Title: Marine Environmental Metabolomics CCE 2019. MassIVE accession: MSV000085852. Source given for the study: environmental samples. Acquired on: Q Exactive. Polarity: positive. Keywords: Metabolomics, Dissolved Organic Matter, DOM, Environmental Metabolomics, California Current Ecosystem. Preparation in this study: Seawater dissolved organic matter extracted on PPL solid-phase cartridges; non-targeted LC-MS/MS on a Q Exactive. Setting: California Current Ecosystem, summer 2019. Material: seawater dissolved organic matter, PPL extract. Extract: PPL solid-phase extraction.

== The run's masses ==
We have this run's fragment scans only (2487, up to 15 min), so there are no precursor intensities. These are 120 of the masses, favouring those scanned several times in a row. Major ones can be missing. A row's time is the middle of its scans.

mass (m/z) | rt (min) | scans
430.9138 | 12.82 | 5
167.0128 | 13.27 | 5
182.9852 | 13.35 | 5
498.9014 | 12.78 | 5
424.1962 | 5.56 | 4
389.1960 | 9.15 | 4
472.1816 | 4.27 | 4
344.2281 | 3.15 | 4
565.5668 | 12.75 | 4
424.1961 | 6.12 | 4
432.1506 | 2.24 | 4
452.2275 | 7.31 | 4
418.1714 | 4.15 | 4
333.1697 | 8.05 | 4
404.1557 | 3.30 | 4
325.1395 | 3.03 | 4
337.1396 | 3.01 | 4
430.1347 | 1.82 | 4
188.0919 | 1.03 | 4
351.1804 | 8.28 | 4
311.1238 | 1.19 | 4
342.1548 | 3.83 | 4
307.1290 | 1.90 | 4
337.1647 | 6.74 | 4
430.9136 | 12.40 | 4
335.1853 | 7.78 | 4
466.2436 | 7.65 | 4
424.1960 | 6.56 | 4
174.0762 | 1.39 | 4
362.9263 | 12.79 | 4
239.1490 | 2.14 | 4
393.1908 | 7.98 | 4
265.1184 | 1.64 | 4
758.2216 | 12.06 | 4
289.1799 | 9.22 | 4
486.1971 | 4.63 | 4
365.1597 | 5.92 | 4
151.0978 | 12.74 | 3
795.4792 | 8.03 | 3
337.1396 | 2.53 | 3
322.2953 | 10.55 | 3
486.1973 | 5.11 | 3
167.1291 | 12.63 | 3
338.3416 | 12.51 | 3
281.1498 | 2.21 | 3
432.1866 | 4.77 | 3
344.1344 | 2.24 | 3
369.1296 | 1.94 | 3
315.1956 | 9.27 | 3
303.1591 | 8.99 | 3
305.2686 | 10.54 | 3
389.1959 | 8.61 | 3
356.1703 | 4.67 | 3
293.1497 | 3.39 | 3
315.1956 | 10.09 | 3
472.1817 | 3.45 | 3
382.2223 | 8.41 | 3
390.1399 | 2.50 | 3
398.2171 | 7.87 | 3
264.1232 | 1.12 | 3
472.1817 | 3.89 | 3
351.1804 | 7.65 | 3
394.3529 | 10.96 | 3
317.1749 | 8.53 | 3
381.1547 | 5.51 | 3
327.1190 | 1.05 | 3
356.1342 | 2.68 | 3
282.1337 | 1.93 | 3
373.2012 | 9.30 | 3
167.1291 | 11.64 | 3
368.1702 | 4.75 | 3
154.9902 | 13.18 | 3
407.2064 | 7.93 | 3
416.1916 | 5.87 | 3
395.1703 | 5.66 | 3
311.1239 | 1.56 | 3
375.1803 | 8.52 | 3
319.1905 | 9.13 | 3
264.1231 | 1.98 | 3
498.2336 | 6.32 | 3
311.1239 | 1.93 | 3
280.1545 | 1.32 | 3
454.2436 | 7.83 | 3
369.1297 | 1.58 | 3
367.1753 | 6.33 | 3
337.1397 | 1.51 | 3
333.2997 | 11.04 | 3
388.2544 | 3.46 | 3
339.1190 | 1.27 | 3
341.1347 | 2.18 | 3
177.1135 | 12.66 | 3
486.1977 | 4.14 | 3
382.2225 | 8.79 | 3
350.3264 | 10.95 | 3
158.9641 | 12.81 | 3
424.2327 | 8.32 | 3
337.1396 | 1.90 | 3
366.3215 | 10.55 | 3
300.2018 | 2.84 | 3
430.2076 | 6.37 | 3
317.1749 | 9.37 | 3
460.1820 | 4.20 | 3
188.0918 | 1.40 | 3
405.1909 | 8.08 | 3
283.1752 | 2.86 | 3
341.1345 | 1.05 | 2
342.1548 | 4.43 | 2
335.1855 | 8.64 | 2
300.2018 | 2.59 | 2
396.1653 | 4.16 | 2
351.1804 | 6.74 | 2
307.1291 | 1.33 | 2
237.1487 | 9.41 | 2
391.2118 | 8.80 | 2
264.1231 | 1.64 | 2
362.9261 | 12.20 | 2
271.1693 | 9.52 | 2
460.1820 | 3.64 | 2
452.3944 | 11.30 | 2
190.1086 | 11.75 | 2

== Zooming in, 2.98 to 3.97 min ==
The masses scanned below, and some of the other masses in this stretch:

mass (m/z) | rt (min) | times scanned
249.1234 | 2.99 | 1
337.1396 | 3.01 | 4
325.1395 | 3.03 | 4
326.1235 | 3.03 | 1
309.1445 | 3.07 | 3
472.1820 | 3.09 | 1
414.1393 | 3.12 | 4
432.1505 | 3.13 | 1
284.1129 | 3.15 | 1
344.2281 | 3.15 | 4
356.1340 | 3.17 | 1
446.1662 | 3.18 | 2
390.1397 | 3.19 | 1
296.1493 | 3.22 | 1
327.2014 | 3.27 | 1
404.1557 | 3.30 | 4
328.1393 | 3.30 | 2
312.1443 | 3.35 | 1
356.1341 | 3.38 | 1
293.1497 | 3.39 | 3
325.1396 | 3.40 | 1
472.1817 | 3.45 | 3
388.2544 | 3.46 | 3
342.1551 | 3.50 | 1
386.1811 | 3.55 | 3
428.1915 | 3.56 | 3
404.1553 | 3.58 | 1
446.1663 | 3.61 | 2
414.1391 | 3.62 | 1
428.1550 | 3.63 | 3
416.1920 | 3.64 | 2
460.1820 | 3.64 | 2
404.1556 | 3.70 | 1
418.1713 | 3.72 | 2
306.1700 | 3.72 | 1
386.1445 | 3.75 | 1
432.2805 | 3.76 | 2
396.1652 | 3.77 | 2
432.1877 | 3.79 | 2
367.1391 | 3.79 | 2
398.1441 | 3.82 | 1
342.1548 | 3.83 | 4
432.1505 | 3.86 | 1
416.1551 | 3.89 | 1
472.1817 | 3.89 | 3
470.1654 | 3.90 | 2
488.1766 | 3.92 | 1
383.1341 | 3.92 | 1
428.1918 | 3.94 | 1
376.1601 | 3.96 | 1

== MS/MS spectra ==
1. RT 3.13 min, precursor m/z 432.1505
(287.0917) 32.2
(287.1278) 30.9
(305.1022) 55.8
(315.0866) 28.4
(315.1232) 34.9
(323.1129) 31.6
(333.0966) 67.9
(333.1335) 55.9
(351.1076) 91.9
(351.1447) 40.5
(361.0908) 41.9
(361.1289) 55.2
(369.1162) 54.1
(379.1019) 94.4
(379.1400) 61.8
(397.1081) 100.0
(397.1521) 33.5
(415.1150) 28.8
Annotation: Ion formula probably C18H26NO11+. Another ion of the same compound would help confirm this.

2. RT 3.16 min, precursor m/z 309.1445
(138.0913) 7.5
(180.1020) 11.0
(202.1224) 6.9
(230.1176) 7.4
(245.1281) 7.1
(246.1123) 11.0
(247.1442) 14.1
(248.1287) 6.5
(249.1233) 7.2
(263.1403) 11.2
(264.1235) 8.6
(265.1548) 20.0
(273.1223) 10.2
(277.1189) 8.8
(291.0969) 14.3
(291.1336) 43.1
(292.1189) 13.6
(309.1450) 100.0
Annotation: Ion formula C15H21N2O5+; adduct and structure open.
Peak assignments: 138.0913 C8H12NO+ loss of C7H9NO4 | 180.1020 C10H14NO2+ loss of C5H7NO3 | 230.1176 C14H16NO2+ loss of CH5NO3 | 247.1442 C14H19N2O2+ loss of CH2O3 | 248.1287 C14H18NO3+ loss of CH3NO2 | 263.1403 C14H19N2O3+ loss of CH2O2 | 264.1235 C14H18NO4+ loss of CH3NO | 265.1548 C14H21N2O3+ loss of CO2 | 277.1189 C14H17N2O4+ loss of CH4O | 292.1189 C15H18NO5+ loss of NH3 | 309.1450 C15H21N2O5+ precursor

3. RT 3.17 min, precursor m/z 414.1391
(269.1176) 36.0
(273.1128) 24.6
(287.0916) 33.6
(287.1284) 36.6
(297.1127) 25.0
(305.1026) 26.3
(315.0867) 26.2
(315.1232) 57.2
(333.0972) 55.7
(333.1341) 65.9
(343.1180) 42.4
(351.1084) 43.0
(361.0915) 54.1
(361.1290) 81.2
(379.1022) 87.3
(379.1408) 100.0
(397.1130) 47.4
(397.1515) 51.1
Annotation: Ion C18H24NO10+, likely [M+NH4]+ of C18H20O10; structure open.
Peak assignments: 269.1176 C17H17O3+ | 273.1128 C16H17O4+ loss of C2H7NO6 | 287.0916 C16H15O5+ | 287.1284 C17H19O4+ loss of CH5NO6 | 305.1026 C16H17O6+ loss of C2H7NO4 | 315.0867 C17H15O6+ | 333.0972 C17H17O7+ | 351.1084 C17H19O8+ loss of CH5NO2 | 397.1130 C18H21O10+ loss of NH3

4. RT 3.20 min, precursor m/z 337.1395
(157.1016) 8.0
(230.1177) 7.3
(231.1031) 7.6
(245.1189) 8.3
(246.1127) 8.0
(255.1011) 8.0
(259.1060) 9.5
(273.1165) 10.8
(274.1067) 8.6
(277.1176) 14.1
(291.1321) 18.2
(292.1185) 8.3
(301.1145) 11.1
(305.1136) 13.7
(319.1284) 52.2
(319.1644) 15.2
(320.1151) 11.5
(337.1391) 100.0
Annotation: Ion formula probably C16H21N2O6+. This scan alone may not settle the call.

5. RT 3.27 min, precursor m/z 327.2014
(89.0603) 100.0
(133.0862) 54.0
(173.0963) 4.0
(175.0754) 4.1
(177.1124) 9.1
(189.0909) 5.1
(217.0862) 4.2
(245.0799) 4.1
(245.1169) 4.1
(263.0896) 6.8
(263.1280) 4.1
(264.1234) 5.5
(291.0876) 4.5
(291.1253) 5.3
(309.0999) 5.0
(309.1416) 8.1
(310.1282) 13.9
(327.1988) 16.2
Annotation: Tentatively heptaethylene glycol, OCCOCCOCCOCCOCCOCCOCCO or a related isomer (C14H30O8, [M+H]+).
Peak assignments: 89.0603 C4H9O2+ | 133.0862 C6H13O3+ loss of C8H18O5 | 175.0754 C11H11O2+ | 177.1124 C8H17O4+ loss of C6H14O4
Possible structures for C14H30O8 [M+H]+ (probability): heptaethylene glycol, OCCOCCOCCOCCOCCOCCOCCO 14% | other 86%

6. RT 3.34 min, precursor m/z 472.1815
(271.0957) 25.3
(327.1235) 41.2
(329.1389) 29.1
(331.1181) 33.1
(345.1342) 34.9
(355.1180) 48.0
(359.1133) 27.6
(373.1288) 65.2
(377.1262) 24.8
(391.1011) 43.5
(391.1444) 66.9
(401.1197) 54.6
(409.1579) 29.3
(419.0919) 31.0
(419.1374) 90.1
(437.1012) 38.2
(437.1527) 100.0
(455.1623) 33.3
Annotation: Ion formula C21H30NO11+; adduct and structure open.

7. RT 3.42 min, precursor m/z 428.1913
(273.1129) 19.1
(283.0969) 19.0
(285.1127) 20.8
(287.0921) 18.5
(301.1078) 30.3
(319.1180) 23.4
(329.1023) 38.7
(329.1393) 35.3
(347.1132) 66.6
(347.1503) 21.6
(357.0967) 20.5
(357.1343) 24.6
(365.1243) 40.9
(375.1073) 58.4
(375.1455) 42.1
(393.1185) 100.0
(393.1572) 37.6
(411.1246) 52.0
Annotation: Ion C20H30NO9+, likely [M+NH4]+ of C20H26O9; structure open.
Peak assignments: 283.0969 C17H15O4+ | 285.1127 C17H17O4+ | 301.1078 C17H17O5+ | 319.1180 C17H19O6+ | 329.1023 C18H17O6+ | 329.1393 C19H21O5+ | 347.1132 C18H19O7+ | 347.1503 C19H23O6+ | 357.1343 C20H21O6+ | 365.1243 C18H21O8+ | 375.1455 C20H23O7+ loss of 2 H2O + NH3 | 393.1572 C20H25O8+ loss of H2O + NH3

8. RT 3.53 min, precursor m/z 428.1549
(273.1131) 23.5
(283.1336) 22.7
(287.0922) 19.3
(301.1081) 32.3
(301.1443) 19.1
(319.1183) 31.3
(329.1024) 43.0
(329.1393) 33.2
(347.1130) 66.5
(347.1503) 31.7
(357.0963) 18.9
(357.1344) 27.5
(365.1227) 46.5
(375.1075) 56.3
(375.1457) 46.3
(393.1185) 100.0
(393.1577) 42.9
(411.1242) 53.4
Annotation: Ion C19H26NO10+, likely [M+NH4]+ of C19H22O10; structure open.
Peak assignments: 273.1131 C16H17O4+ loss of C3H9NO6 | 283.1336 C18H19O3+ | 287.0922 C16H15O5+ | 301.1081 C17H17O5+ | 301.1443 C18H21O4+ loss of CH5NO6 | 319.1183 C17H19O6+ loss of C2H7NO4 | 329.1024 C18H17O6+ | 347.1130 C18H19O7+ | 375.1075 C19H19O8+ loss of 2 H2O + NH3 | 393.1185 C19H21O9+ loss of H2O + NH3

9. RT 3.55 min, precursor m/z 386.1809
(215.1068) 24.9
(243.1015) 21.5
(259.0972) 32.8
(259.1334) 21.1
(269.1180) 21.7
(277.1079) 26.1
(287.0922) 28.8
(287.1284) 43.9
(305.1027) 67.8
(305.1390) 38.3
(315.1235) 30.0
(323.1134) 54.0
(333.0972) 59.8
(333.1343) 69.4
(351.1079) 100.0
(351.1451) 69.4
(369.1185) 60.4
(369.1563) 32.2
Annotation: Ion C18H28NO8+, likely [M+NH4]+ of C18H24O8; structure open.
Peak assignments: 243.1015 C15H15O3+ | 259.0972 C15H15O4+ | 259.1334 C16H19O3+ | 269.1180 C17H17O3+ | 277.1079 C15H17O5+ | 287.0922 C16H15O5+ | 287.1284 C17H19O4+ | 305.1027 C16H17O6+ | 305.1390 C17H21O5+ | 315.1235 C18H19O5+ | 323.1134 C16H19O7+ | 333.1343 C18H21O6+ loss of 2 H2O + NH3 | 351.1451 C18H23O7+ loss of H2O + NH3 | 369.1563 C18H25O8+ loss of NH3

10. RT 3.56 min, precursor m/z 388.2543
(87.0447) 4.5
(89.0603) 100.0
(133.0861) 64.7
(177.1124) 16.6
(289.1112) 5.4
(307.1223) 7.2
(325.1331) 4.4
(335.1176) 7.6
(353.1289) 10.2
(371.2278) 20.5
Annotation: [M+NH4]+ of C16H34O9, probably Octaethylene glycol, OCCOCCOCCOCCOCCOCCOCCOCCO. Likely class: Organooxygen compounds.
Peak assignments: 87.0447 C4H7O2+ | 89.0603 C4H9O2+ | 133.0861 C6H13O3+ | 177.1124 C8H17O4+ | 371.2278 C16H35O9+ loss of NH3
Possible structures for C16H34O9 [M+NH4]+ (probability): Octaethylene glycol, OCCOCCOCCOCCOCCOCCOCCOCCO 88% | other 12%

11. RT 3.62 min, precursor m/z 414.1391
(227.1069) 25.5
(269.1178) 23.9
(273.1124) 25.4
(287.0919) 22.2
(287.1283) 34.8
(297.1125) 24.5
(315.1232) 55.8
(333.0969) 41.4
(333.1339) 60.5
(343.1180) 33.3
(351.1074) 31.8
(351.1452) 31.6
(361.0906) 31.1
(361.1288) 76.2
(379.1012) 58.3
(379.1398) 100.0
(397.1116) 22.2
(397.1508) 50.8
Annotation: Ion C18H24NO10+, likely [M+NH4]+ of C18H20O10; structure open.

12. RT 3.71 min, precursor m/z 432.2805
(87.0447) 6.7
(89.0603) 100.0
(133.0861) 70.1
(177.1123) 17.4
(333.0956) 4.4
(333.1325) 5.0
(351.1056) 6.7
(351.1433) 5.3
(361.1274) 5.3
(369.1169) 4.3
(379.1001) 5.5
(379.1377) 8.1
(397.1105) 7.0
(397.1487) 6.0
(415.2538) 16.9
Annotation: Ion formula probably C18H42NO10+. This scan alone may not settle the call.
Peak assignments: 87.0447 C4H7O2+ | 89.0603 C4H9O2+ | 133.0861 C6H13O3+ | 177.1123 C8H17O4+ | 415.2538 C18H39O10+ loss of NH3

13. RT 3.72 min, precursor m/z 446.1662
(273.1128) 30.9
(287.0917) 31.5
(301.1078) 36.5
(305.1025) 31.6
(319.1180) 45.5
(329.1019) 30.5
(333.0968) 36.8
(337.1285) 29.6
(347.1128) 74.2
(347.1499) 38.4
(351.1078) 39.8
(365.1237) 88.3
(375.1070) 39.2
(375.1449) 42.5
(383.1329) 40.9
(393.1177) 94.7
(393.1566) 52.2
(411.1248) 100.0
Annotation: Ion C19H28NO11+, likely [M+NH4]+ of C19H24O11; structure open.
Peak assignments: 273.1128 C16H17O4+ | 287.0917 C16H15O5+ | 301.1078 C17H17O5+ | 305.1025 C16H17O6+ | 319.1180 C17H19O6+ | 329.1019 C18H17O6+ | 337.1285 C17H21O7+ loss of C2H7NO4 | 347.1128 C18H19O7+ | 351.1078 C17H19O8+ | 365.1237 C18H21O8+

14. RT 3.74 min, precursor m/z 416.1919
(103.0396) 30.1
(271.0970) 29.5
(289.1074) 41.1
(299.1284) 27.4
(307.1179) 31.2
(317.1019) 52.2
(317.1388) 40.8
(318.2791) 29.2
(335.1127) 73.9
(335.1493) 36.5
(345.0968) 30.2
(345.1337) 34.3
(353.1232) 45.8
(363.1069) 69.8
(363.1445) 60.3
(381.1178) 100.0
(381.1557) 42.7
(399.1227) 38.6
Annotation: Ion C19H30NO9+, likely [M+NH4]+ of C19H26O9; structure open.
Peak assignments: 103.0396 C4H7O3+ | 271.0970 C16H15O4+ | 289.1074 C16H17O5+ | 299.1284 C18H19O4+ | 307.1179 C16H19O6+ | 317.1019 C17H17O6+ | 317.1388 C18H21O5+ | 335.1127 C17H19O7+ | 335.1493 C18H23O6+ | 345.1337 C19H21O6+ | 353.1232 C17H21O8+ | 363.1445 C19H23O7+ loss of 2 H2O + NH3 | 381.1557 C19H25O8+ loss of H2O + NH3

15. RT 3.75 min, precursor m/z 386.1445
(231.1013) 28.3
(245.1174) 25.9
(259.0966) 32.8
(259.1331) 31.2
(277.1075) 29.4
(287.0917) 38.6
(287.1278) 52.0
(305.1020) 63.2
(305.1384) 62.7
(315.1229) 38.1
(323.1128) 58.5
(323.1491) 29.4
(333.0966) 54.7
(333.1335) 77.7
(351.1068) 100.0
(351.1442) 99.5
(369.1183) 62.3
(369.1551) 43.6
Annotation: Ion C17H24NO9+, likely [M+NH4]+ of C17H20O9; structure open.

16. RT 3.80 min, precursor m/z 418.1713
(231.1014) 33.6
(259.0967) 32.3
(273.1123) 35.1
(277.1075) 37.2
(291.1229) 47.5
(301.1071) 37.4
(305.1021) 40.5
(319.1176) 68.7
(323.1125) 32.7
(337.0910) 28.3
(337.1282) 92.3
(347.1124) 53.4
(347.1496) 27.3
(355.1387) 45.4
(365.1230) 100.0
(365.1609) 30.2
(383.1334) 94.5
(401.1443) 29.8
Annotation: Ion C18H28NO10+, likely [M+NH4]+ of C18H24O10; structure open.
Peak assignments: 259.0967 C15H15O4+ | 273.1123 C16H17O4+ | 277.1075 C15H17O5+ | 291.1229 C16H19O5+ | 301.1071 C17H17O5+ | 305.1021 C16H17O6+ | 319.1176 C17H19O6+ | 323.1125 C16H19O7+ | 337.1282 C17H21O7+ | 355.1387 C17H23O8+ loss of CH5NO2 | 401.1443 C18H25O10+ loss of NH3

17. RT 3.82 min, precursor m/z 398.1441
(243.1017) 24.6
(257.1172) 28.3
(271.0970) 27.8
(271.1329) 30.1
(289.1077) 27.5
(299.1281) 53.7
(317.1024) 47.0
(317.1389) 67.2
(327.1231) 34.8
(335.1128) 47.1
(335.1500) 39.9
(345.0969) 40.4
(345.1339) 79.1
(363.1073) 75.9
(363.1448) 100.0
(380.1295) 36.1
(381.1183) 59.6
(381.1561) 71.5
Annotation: Ion formula C18H24NO9+; adduct and structure open.
Peak assignments: 243.1017 C15H15O3+ loss of C3H9NO6 | 257.1172 C16H17O3+ loss of C2H7NO6 | 271.0970 C16H15O4+ | 271.1329 C17H19O3+ loss of CH5NO6 | 289.1077 C16H17O5+ loss of C2H7NO4 | 317.1024 C17H17O6+ | 335.1128 C17H19O7+ loss of CH5NO2 | 345.0969 C18H17O7+ loss of 2 H2O + NH3 | 381.1183 C18H21O9+ loss of NH3

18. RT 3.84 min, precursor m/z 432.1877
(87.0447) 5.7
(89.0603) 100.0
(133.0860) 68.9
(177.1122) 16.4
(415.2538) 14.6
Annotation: Ion formula probably C19H30NO10+.
Peak assignments: 87.0447 C4H7O2+ | 89.0603 C4H9O2+ | 133.0860 C6H13O3+ | 177.1122 C8H17O4+

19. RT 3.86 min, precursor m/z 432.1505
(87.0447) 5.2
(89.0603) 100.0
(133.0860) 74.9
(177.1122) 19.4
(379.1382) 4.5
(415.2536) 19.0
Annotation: Ion formula probably C18H26NO11+.
Peak assignments: 87.0447 C4H7O2+ | 89.0603 C4H9O2+ | 133.0860 C6H13O3+ | 177.1122 C8H17O4+

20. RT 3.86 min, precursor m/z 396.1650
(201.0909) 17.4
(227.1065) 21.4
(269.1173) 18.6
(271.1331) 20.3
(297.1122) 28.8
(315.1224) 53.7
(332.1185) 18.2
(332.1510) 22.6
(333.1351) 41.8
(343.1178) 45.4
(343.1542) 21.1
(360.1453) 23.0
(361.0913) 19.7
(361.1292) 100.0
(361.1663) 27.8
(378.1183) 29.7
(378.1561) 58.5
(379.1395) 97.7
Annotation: Mass differences fit NH3 to 379.1395, H2O to 378.1561, H2O + NH3 to 361.1292, 2 H2O to 360.1453. No confident formula. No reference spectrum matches.

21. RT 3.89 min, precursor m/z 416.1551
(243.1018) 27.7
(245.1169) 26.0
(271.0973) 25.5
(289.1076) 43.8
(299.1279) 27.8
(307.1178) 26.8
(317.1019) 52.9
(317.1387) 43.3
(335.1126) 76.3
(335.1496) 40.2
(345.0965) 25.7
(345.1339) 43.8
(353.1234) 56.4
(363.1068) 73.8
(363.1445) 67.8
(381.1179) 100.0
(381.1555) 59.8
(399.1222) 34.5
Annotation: Ion C18H26NO10+, likely [M+NH4]+ of C18H22O10; structure open.
Peak assignments: 243.1018 C15H15O3+ | 271.0973 C16H15O4+ | 289.1076 C16H17O5+ | 307.1178 C16H19O6+ loss of C2H7NO4 | 317.1019 C17H17O6+ | 335.1126 C17H19O7+ | 353.1234 C17H21O8+ loss of CH5NO2

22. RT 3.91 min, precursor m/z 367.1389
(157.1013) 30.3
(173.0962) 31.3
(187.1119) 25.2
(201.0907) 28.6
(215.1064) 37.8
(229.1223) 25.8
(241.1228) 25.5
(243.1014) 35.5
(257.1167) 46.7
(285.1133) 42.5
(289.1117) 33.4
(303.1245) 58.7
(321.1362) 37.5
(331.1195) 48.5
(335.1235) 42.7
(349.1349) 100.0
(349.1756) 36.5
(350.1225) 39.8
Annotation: Mass differences fit 2 H2O to 331.1195, CH2O2 + H2O to 303.1245. By mass alone: 157.1013 C12H13+. No confident formula. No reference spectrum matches.

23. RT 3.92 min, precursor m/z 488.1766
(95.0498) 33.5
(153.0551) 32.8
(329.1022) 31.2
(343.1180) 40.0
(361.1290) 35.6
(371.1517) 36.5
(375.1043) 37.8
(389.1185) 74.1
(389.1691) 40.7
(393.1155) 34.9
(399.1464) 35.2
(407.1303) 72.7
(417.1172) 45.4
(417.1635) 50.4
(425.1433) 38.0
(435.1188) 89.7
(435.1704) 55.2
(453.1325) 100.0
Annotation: Ion formula C21H30NO12+; adduct and structure open. This scan alone may not settle the call.

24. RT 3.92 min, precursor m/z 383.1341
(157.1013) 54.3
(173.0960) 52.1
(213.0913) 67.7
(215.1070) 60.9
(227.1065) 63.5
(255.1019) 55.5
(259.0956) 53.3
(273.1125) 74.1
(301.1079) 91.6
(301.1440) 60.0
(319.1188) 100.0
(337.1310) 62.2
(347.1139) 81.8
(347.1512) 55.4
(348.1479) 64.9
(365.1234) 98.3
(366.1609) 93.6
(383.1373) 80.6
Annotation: Ion C18H23O9+, likely [M+H]+ of C18H22O9; structure open.
Peak assignments: 157.1013 C12H13+ | 213.0913 C14H13O2+ loss of C4H10O7 | 215.1070 C14H15O2+ loss of C4H8O7 | 255.1019 C16H15O3+ | 273.1125 C16H17O4+ loss of C2H6O5 | 301.1079 C17H17O5+ | 319.1188 C17H19O6+ loss of CH2O2 + H2O | 337.1310 C17H21O7+ loss of CH2O2 | 347.1139 C18H19O7+ loss of 2 H2O | 365.1234 C18H21O8+ loss of H2O | 383.1373 C18H23O9+ precursor

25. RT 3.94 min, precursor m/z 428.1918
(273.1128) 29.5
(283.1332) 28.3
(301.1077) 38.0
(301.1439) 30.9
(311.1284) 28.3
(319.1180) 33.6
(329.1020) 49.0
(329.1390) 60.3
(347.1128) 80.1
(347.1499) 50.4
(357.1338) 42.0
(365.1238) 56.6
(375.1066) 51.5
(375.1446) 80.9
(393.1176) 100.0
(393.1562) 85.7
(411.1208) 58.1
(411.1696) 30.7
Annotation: Ion C20H30NO9+, likely [M+NH4]+ of C20H26O9; structure open.
Peak assignments: 283.1332 C18H19O3+ | 301.1077 C17H17O5+ | 301.1439 C18H21O4+ | 311.1284 C19H19O4+ | 319.1180 C17H19O6+ | 329.1020 C18H17O6+ | 329.1390 C19H21O5+ | 347.1128 C18H19O7+ | 347.1499 C19H23O6+ | 357.1338 C20H21O6+ | 365.1238 C18H21O8+ | 375.1446 C20H23O7+ loss of 2 H2O + NH3 | 393.1562 C20H25O8+ loss of H2O + NH3

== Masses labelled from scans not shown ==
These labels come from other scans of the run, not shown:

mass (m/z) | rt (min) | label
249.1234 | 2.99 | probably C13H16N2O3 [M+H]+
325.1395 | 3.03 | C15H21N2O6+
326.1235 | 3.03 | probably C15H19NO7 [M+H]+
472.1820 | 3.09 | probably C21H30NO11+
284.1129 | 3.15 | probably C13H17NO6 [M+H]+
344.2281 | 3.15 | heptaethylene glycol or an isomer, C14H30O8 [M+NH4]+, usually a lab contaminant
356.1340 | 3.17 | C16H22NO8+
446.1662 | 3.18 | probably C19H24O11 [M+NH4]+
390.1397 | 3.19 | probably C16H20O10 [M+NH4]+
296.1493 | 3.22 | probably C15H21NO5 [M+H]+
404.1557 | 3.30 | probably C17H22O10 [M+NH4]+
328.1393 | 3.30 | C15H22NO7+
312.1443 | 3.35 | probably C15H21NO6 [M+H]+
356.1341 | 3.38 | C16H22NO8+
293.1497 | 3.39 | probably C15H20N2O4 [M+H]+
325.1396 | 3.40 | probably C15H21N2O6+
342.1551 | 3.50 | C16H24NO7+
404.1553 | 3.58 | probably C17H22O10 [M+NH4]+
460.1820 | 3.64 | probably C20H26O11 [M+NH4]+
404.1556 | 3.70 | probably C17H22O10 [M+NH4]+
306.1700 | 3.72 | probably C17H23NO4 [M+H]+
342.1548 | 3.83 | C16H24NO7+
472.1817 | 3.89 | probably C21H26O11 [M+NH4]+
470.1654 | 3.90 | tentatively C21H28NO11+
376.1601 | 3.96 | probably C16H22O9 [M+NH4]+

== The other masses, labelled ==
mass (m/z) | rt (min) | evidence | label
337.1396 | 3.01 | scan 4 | tentatively C16H21N2O6+
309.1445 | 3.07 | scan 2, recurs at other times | C15H21N2O5+ (perhaps background, or a peak's tail)
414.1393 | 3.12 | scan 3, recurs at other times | probably C18H20O10 [M+NH4]+ (perhaps background, or a peak's tail)
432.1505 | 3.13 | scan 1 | tentatively C18H26NO11+
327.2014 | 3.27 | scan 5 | tentatively heptaethylene glycol or an isomer, C14H30O8 [M+H]+, usually a lab contaminant
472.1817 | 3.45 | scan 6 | probably C21H30NO11+
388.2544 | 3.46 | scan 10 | likely Octaethylene glycol, C16H34O9 [M+NH4]+, usually a lab contaminant
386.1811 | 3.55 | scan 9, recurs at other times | probably C18H24O8 [M+NH4]+ (perhaps background, or a peak's tail)
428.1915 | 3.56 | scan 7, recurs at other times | probably C20H26O9 [M+NH4]+ (perhaps background, or a peak's tail)
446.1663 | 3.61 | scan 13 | probably C19H24O11 [M+NH4]+
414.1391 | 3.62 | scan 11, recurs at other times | probably C18H20O10 [M+NH4]+ (perhaps background, or a peak's tail)
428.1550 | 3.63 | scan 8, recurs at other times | probably C19H22O10 [M+NH4]+ (perhaps background, or a peak's tail)
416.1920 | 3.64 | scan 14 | probably C19H26O9 [M+NH4]+
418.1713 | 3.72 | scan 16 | probably C18H24O10 [M+NH4]+
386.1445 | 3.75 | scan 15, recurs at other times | probably C17H20O9 [M+NH4]+ (perhaps background, or a peak's tail)
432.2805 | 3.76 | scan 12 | tentatively C18H42NO10+, in a PEG-type series, so probably a contaminant
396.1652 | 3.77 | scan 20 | unknown
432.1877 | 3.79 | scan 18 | tentatively C19H30NO10+
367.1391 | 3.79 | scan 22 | unknown
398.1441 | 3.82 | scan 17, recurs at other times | C18H24NO9+ (perhaps background, or a peak's tail)
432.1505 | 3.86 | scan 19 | tentatively C18H26NO11+
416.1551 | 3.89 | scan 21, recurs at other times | probably C18H22O10 [M+NH4]+ (perhaps background, or a peak's tail)
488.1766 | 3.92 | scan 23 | probably C21H30NO12+
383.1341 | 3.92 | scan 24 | probably C18H22O9 [M+H]+
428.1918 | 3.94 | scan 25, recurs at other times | probably C20H26O9 [M+NH4]+ (perhaps background, or a peak's tail)